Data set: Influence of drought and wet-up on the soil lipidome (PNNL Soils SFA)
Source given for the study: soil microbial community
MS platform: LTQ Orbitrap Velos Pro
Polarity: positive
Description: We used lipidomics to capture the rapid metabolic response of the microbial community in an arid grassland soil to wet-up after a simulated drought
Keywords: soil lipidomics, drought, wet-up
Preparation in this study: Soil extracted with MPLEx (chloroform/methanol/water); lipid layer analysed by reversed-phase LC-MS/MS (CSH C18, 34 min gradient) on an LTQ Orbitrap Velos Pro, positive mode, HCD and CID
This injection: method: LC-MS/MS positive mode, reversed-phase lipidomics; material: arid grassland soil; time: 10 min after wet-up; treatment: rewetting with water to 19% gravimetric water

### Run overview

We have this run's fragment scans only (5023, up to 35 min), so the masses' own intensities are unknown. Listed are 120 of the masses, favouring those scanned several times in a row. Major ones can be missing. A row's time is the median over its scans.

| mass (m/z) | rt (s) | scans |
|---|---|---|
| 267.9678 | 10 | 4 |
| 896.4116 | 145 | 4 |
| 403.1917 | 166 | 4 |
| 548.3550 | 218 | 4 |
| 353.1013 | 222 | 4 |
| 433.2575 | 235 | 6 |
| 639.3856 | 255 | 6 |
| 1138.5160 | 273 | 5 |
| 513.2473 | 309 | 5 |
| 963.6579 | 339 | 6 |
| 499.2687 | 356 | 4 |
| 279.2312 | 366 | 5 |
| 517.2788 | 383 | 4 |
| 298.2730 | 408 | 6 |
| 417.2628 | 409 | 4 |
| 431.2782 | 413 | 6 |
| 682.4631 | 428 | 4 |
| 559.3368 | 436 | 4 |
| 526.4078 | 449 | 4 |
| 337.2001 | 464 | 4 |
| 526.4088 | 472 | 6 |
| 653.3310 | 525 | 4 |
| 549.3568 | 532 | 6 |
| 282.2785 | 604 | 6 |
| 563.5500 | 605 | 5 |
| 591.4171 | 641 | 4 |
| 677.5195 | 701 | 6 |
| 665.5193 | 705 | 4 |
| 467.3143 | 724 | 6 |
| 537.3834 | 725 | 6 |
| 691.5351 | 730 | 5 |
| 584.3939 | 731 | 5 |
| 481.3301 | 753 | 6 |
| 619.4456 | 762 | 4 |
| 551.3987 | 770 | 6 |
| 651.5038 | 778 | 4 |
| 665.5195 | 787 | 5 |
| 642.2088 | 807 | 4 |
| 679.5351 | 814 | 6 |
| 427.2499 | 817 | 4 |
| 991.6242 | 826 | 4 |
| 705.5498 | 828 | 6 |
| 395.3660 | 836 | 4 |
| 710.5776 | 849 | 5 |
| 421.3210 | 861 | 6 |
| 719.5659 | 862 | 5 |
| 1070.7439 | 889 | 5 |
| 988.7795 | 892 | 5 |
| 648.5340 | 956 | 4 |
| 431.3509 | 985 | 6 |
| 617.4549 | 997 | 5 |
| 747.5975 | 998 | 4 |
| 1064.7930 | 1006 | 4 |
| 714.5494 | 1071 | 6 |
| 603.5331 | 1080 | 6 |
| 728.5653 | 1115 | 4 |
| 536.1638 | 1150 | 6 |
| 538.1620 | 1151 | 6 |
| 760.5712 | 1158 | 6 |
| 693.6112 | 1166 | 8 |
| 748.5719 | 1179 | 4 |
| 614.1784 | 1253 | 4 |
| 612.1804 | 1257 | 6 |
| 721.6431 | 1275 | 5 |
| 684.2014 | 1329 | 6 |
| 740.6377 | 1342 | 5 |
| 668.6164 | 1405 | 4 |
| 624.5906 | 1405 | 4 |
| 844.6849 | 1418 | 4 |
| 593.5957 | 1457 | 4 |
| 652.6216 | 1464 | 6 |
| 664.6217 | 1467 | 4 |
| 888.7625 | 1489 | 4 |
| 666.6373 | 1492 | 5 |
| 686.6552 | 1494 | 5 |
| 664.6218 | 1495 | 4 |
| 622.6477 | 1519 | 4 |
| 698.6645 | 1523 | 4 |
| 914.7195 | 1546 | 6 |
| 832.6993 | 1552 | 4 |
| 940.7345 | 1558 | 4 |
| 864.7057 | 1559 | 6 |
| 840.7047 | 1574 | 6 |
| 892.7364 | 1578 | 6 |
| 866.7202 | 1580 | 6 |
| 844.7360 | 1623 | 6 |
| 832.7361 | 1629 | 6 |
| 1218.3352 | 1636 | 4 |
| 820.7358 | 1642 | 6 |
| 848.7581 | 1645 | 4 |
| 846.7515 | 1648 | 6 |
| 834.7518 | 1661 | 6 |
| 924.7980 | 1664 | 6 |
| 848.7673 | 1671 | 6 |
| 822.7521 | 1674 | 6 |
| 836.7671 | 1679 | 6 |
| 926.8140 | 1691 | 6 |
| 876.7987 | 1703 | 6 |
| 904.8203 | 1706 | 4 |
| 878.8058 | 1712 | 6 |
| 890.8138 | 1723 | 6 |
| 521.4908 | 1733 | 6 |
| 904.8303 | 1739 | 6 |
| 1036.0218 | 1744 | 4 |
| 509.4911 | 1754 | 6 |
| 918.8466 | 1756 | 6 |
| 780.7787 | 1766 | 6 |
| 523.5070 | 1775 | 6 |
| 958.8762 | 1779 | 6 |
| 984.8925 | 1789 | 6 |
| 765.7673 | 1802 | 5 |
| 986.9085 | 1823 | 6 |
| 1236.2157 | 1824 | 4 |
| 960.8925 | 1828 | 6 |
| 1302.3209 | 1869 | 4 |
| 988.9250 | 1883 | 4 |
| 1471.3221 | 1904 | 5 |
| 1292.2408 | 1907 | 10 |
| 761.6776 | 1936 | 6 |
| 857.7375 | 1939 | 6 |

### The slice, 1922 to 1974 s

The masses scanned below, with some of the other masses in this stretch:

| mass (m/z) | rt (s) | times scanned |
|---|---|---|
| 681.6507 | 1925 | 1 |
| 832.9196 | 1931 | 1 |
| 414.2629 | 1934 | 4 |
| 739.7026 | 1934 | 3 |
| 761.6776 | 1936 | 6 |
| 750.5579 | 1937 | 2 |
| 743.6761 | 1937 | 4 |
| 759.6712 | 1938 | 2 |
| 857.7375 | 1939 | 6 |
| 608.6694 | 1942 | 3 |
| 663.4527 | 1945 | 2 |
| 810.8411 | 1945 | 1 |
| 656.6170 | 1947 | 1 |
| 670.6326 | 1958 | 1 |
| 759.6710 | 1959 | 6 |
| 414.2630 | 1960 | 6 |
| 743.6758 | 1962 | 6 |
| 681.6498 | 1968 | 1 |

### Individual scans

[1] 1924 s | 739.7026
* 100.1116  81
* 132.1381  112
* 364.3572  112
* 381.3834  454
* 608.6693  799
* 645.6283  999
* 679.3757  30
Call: Ranked ion formulas (unconfirmed): C49H91N2O2+, score 0.58. Assuming C49H91N2O2+: assigned ions: 645.6283 C42H81N2O2+, 608.6693 C41H86NO+, 381.3834 C24H49N2O+, 364.3572 C24H46NO+, 132.1381 C7H18NO+, 100.1116 C6H14N+.

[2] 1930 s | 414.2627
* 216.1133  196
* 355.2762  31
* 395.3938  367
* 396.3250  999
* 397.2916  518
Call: Composition C25H36NO4+; not identified further. This scan alone may not settle the call. Some main peaks are unassigned, so the spectrum may be mixed.

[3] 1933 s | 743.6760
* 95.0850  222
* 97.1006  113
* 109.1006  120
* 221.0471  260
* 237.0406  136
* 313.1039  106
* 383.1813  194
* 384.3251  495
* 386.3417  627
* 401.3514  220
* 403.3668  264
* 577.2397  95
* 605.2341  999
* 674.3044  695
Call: Ion formula probably C49H88N2NaO+. This scan alone may not settle the call.

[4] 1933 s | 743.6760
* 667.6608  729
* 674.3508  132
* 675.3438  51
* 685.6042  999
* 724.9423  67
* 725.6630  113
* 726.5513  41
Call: Ion formula probably C49H88N2NaO+. This scan alone may not settle the call.

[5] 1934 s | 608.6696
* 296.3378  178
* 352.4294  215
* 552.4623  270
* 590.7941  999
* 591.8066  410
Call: Likely inorganic or metal-containing ion. This scan alone may not settle the call.

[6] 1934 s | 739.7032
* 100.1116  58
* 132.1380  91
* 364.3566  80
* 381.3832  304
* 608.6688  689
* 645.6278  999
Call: Ranked ion formulas (unconfirmed): C49H91N2O2+, score 0.66. Assuming C49H91N2O2+: fragments: 645.6278 C42H81N2O2+, 608.6688 C41H86NO+, 381.3832 C24H49N2O+, 364.3566 C24H46NO+, 132.1380 C7H18NO+, 100.1116 C6H14N+.

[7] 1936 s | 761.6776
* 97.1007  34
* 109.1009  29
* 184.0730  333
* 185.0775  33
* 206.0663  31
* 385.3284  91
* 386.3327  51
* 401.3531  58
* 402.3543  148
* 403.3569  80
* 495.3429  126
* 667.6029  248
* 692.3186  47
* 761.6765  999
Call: Low-mass fragments fit 109.1009 C8H13+, 97.1007 C7H13+.

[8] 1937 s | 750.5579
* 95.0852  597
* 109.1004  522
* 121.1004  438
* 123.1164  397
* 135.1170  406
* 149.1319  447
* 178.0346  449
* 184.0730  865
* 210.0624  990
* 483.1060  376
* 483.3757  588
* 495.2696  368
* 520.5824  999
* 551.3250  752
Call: Low-mass fragments fit 149.1319 C11H17+, 135.1170 C10H15+, 123.1164 C9H15+, 121.1004 C9H13+, 109.1004 C8H13+, 95.0852 C7H11+.

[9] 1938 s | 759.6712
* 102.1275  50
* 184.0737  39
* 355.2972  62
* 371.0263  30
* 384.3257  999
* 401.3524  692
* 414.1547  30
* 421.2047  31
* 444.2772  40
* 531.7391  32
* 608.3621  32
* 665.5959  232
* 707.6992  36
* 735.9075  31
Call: Ranked ion formulas (unconfirmed): C44H92N2O5P+, score 0.23.

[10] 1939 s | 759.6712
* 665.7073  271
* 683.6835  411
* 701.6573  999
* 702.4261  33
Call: Ranked ion formulas (unconfirmed): C44H92N2O5P+, score 0.17.

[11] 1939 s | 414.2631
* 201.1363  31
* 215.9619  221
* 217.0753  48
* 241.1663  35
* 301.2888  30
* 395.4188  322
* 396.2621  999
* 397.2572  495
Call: Composition C25H36NO4+; not identified further. This scan alone may not settle the call. Some main peaks are unassigned, so the spectrum may be mixed.

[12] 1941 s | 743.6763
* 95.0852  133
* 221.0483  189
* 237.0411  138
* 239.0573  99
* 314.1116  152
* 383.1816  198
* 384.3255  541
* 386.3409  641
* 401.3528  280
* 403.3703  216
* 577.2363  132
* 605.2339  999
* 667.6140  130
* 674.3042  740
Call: Ion formula probably C49H88N2NaO+. This scan alone may not settle the call.

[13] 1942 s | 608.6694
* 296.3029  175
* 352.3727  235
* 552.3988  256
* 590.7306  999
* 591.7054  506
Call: Likely inorganic or metal-containing ion. This scan alone may not settle the call.

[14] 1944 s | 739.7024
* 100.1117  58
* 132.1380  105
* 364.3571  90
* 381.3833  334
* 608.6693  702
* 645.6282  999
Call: Ranked ion formulas (unconfirmed): C49H91N2O2+, score 0.47. Low-mass fragments fit 132.1380 C7H18NO+, 100.1117 C6H14N+.

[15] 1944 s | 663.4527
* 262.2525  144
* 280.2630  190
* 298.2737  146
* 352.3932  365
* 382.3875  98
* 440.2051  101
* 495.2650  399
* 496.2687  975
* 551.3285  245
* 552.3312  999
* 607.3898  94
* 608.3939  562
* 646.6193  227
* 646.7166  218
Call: Composition C42H64O4P+; not identified further. Some main peaks are unassigned, so the spectrum may be mixed.

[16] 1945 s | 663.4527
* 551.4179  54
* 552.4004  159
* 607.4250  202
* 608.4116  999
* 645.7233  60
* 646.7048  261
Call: [M+H]+ of C42H63O4P, probably Tris(2,4-di-tert-butylphenyl)phosphate, CC(C)(C)c1ccc(OP(=O)(Oc2ccc(C(C)(C)C)cc2C(C)(C)C)Oc2ccc(C(C)(C)C)cc2C(C)(C)C)c(C(C)(C)C)c1. Class: Organic phosphoric acids and derivatives. This scan alone may not settle the call.
Annotated peaks:
  607.4250 C39H60O3P+
Possible structures for C42H63O4P [M+H]+ (probability):
  0.77 Tris(2,4-di-tert-butylphenyl)phosphate, CC(C)(C)c1ccc(OP(=O)(Oc2ccc(C(C)(C)C)cc2C(C)(C)C)Oc2ccc(C(C)(C)C)cc2C(C)(C)C)c(C(C)(C)C)c1
  0.23 something else

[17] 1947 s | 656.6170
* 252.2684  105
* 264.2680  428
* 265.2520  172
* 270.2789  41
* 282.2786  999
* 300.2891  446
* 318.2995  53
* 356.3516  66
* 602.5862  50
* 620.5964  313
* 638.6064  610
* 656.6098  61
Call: Tentatively the lipid Cer 40:0;O4 (C40H81NO5, [M+H]+).
Annotated peaks:
  656.6098 C40H82NO5+ (precursor)
  638.6064 C40H80NO4+
  620.5964 C40H78NO3+
  602.5862 C40H76NO2+
  356.3516 C22H46NO2+
  318.2995 C18H40NO3+
  300.2891 C18H38NO2+
  282.2786 C18H36NO+
  270.2789 C17H36NO+
  265.2520 C18H33O+
  264.2680 C18H34N+
  252.2684 C17H34N+

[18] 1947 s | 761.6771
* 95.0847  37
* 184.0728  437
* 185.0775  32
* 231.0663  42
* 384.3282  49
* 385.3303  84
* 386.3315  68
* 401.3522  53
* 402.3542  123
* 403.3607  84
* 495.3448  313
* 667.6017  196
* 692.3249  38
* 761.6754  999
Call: Low-mass fragments fit 95.0847 C7H11+.

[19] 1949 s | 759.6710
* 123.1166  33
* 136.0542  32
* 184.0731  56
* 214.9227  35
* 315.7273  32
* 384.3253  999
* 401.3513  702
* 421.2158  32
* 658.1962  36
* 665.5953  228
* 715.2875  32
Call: Ranked ion formulas (unconfirmed): C44H92N2O5P+, score 0.21.

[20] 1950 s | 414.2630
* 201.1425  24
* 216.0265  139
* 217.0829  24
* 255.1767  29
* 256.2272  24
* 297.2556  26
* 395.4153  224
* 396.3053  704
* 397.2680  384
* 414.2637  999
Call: Composition C25H36NO4+; not identified further. This scan alone may not settle the call. Some main peaks are unassigned, so the spectrum may be mixed.

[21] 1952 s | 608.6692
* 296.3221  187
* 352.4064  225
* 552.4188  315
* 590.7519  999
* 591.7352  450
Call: Likely inorganic or metal-containing ion.

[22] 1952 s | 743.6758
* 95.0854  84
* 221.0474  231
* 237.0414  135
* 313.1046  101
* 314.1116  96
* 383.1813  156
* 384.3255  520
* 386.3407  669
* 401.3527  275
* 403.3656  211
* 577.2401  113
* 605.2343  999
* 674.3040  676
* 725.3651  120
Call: Ion formula probably C49H88N2NaO+. This scan alone may not settle the call.

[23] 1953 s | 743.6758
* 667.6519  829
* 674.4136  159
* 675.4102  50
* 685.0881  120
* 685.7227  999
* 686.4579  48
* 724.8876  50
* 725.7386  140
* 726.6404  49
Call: Ion formula probably C49H88N2NaO+. This scan alone may not settle the call. Some main peaks are unassigned, so the spectrum may be mixed.

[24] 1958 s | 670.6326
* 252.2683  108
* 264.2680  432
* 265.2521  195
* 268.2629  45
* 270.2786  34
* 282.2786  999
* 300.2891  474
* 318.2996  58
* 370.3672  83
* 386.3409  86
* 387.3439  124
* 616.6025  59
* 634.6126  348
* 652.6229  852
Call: C41H84NO5+; most likely C41H83NO5 as [M+H]+. No structure assigned.
Annotated peaks:
  652.6229 C41H82NO4+
  634.6126 C41H80NO3+
  616.6025 C41H78NO2+
  370.3672 C23H48NO2+
  318.2996 C18H40NO3+
  300.2891 C18H38NO2+
  282.2786 C18H36NO+
  268.2629 C17H34NO+
  265.2521 C18H33O+
  264.2680 C18H34N+
  252.2683 C17H34N+

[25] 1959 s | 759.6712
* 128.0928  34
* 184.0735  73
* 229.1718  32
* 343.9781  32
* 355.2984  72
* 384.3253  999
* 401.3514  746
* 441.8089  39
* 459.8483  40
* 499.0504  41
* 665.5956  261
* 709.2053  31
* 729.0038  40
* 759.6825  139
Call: Ranked ion formulas (unconfirmed): C44H92N2O5P+, score 0.27.

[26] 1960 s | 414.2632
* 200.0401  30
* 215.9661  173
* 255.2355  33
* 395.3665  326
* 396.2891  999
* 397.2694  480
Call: Composition C25H36NO4+; not identified further. This scan alone may not settle the call. Some main peaks are unassigned, so the spectrum may be mixed.

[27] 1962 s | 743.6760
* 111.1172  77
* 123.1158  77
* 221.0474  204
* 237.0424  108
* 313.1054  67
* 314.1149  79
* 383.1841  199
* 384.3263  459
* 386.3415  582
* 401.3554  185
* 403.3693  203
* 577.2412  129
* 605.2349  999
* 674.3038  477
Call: Low-mass fragments fit 123.1158 C9H15+, 111.1172 C8H15+.

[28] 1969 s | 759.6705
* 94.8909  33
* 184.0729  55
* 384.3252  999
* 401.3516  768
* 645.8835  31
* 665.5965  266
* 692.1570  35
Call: Ranked ion formulas (unconfirmed): C44H92N2O5P+, score 0.17.

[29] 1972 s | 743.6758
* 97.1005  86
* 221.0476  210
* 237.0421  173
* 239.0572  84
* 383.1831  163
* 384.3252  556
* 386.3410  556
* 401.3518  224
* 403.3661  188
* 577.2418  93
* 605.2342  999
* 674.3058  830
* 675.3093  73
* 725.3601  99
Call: Low-mass fragments fit 97.1005 C7H13+.

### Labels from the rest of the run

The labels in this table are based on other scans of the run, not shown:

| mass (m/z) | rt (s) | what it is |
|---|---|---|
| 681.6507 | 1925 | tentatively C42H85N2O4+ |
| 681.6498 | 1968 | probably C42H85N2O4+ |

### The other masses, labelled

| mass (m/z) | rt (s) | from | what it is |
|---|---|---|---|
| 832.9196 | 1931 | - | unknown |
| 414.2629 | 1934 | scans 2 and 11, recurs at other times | probably C25H36NO4+ (the spectrum may be mixed) (perhaps background, or a peak's tail) |
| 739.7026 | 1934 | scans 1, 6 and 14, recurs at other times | unknown (perhaps background, or a peak's tail) |
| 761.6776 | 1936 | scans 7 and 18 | unknown |
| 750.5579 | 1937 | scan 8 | unknown |
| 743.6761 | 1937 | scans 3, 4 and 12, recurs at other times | tentatively C49H88N2NaO+ (perhaps background, or a peak's tail) |
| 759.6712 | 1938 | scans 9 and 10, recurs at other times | unknown (perhaps background, or a peak's tail) |
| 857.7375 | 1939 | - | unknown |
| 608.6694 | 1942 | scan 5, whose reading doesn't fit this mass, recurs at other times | unknown (perhaps background, or a peak's tail) |
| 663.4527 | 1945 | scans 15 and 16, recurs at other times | likely Tris(2,4-di-tert-butylphenyl)phosphate, C42H63O4P [M+H]+, usually a lab contaminant (perhaps background, or a peak's tail) |
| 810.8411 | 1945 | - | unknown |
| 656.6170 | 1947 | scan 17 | tentatively Cer 40:0;O4, C40H81NO5 [M+H]+ |
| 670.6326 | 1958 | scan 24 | probably C41H83NO5 [M+H]+ |
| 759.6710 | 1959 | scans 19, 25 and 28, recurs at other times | unknown (perhaps background, or a peak's tail) |
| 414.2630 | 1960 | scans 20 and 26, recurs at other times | probably C25H36NO4+ (the spectrum may be mixed) (perhaps background, or a peak's tail) |
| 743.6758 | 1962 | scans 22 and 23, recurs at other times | tentatively C49H88N2NaO+ (perhaps background, or a peak's tail) |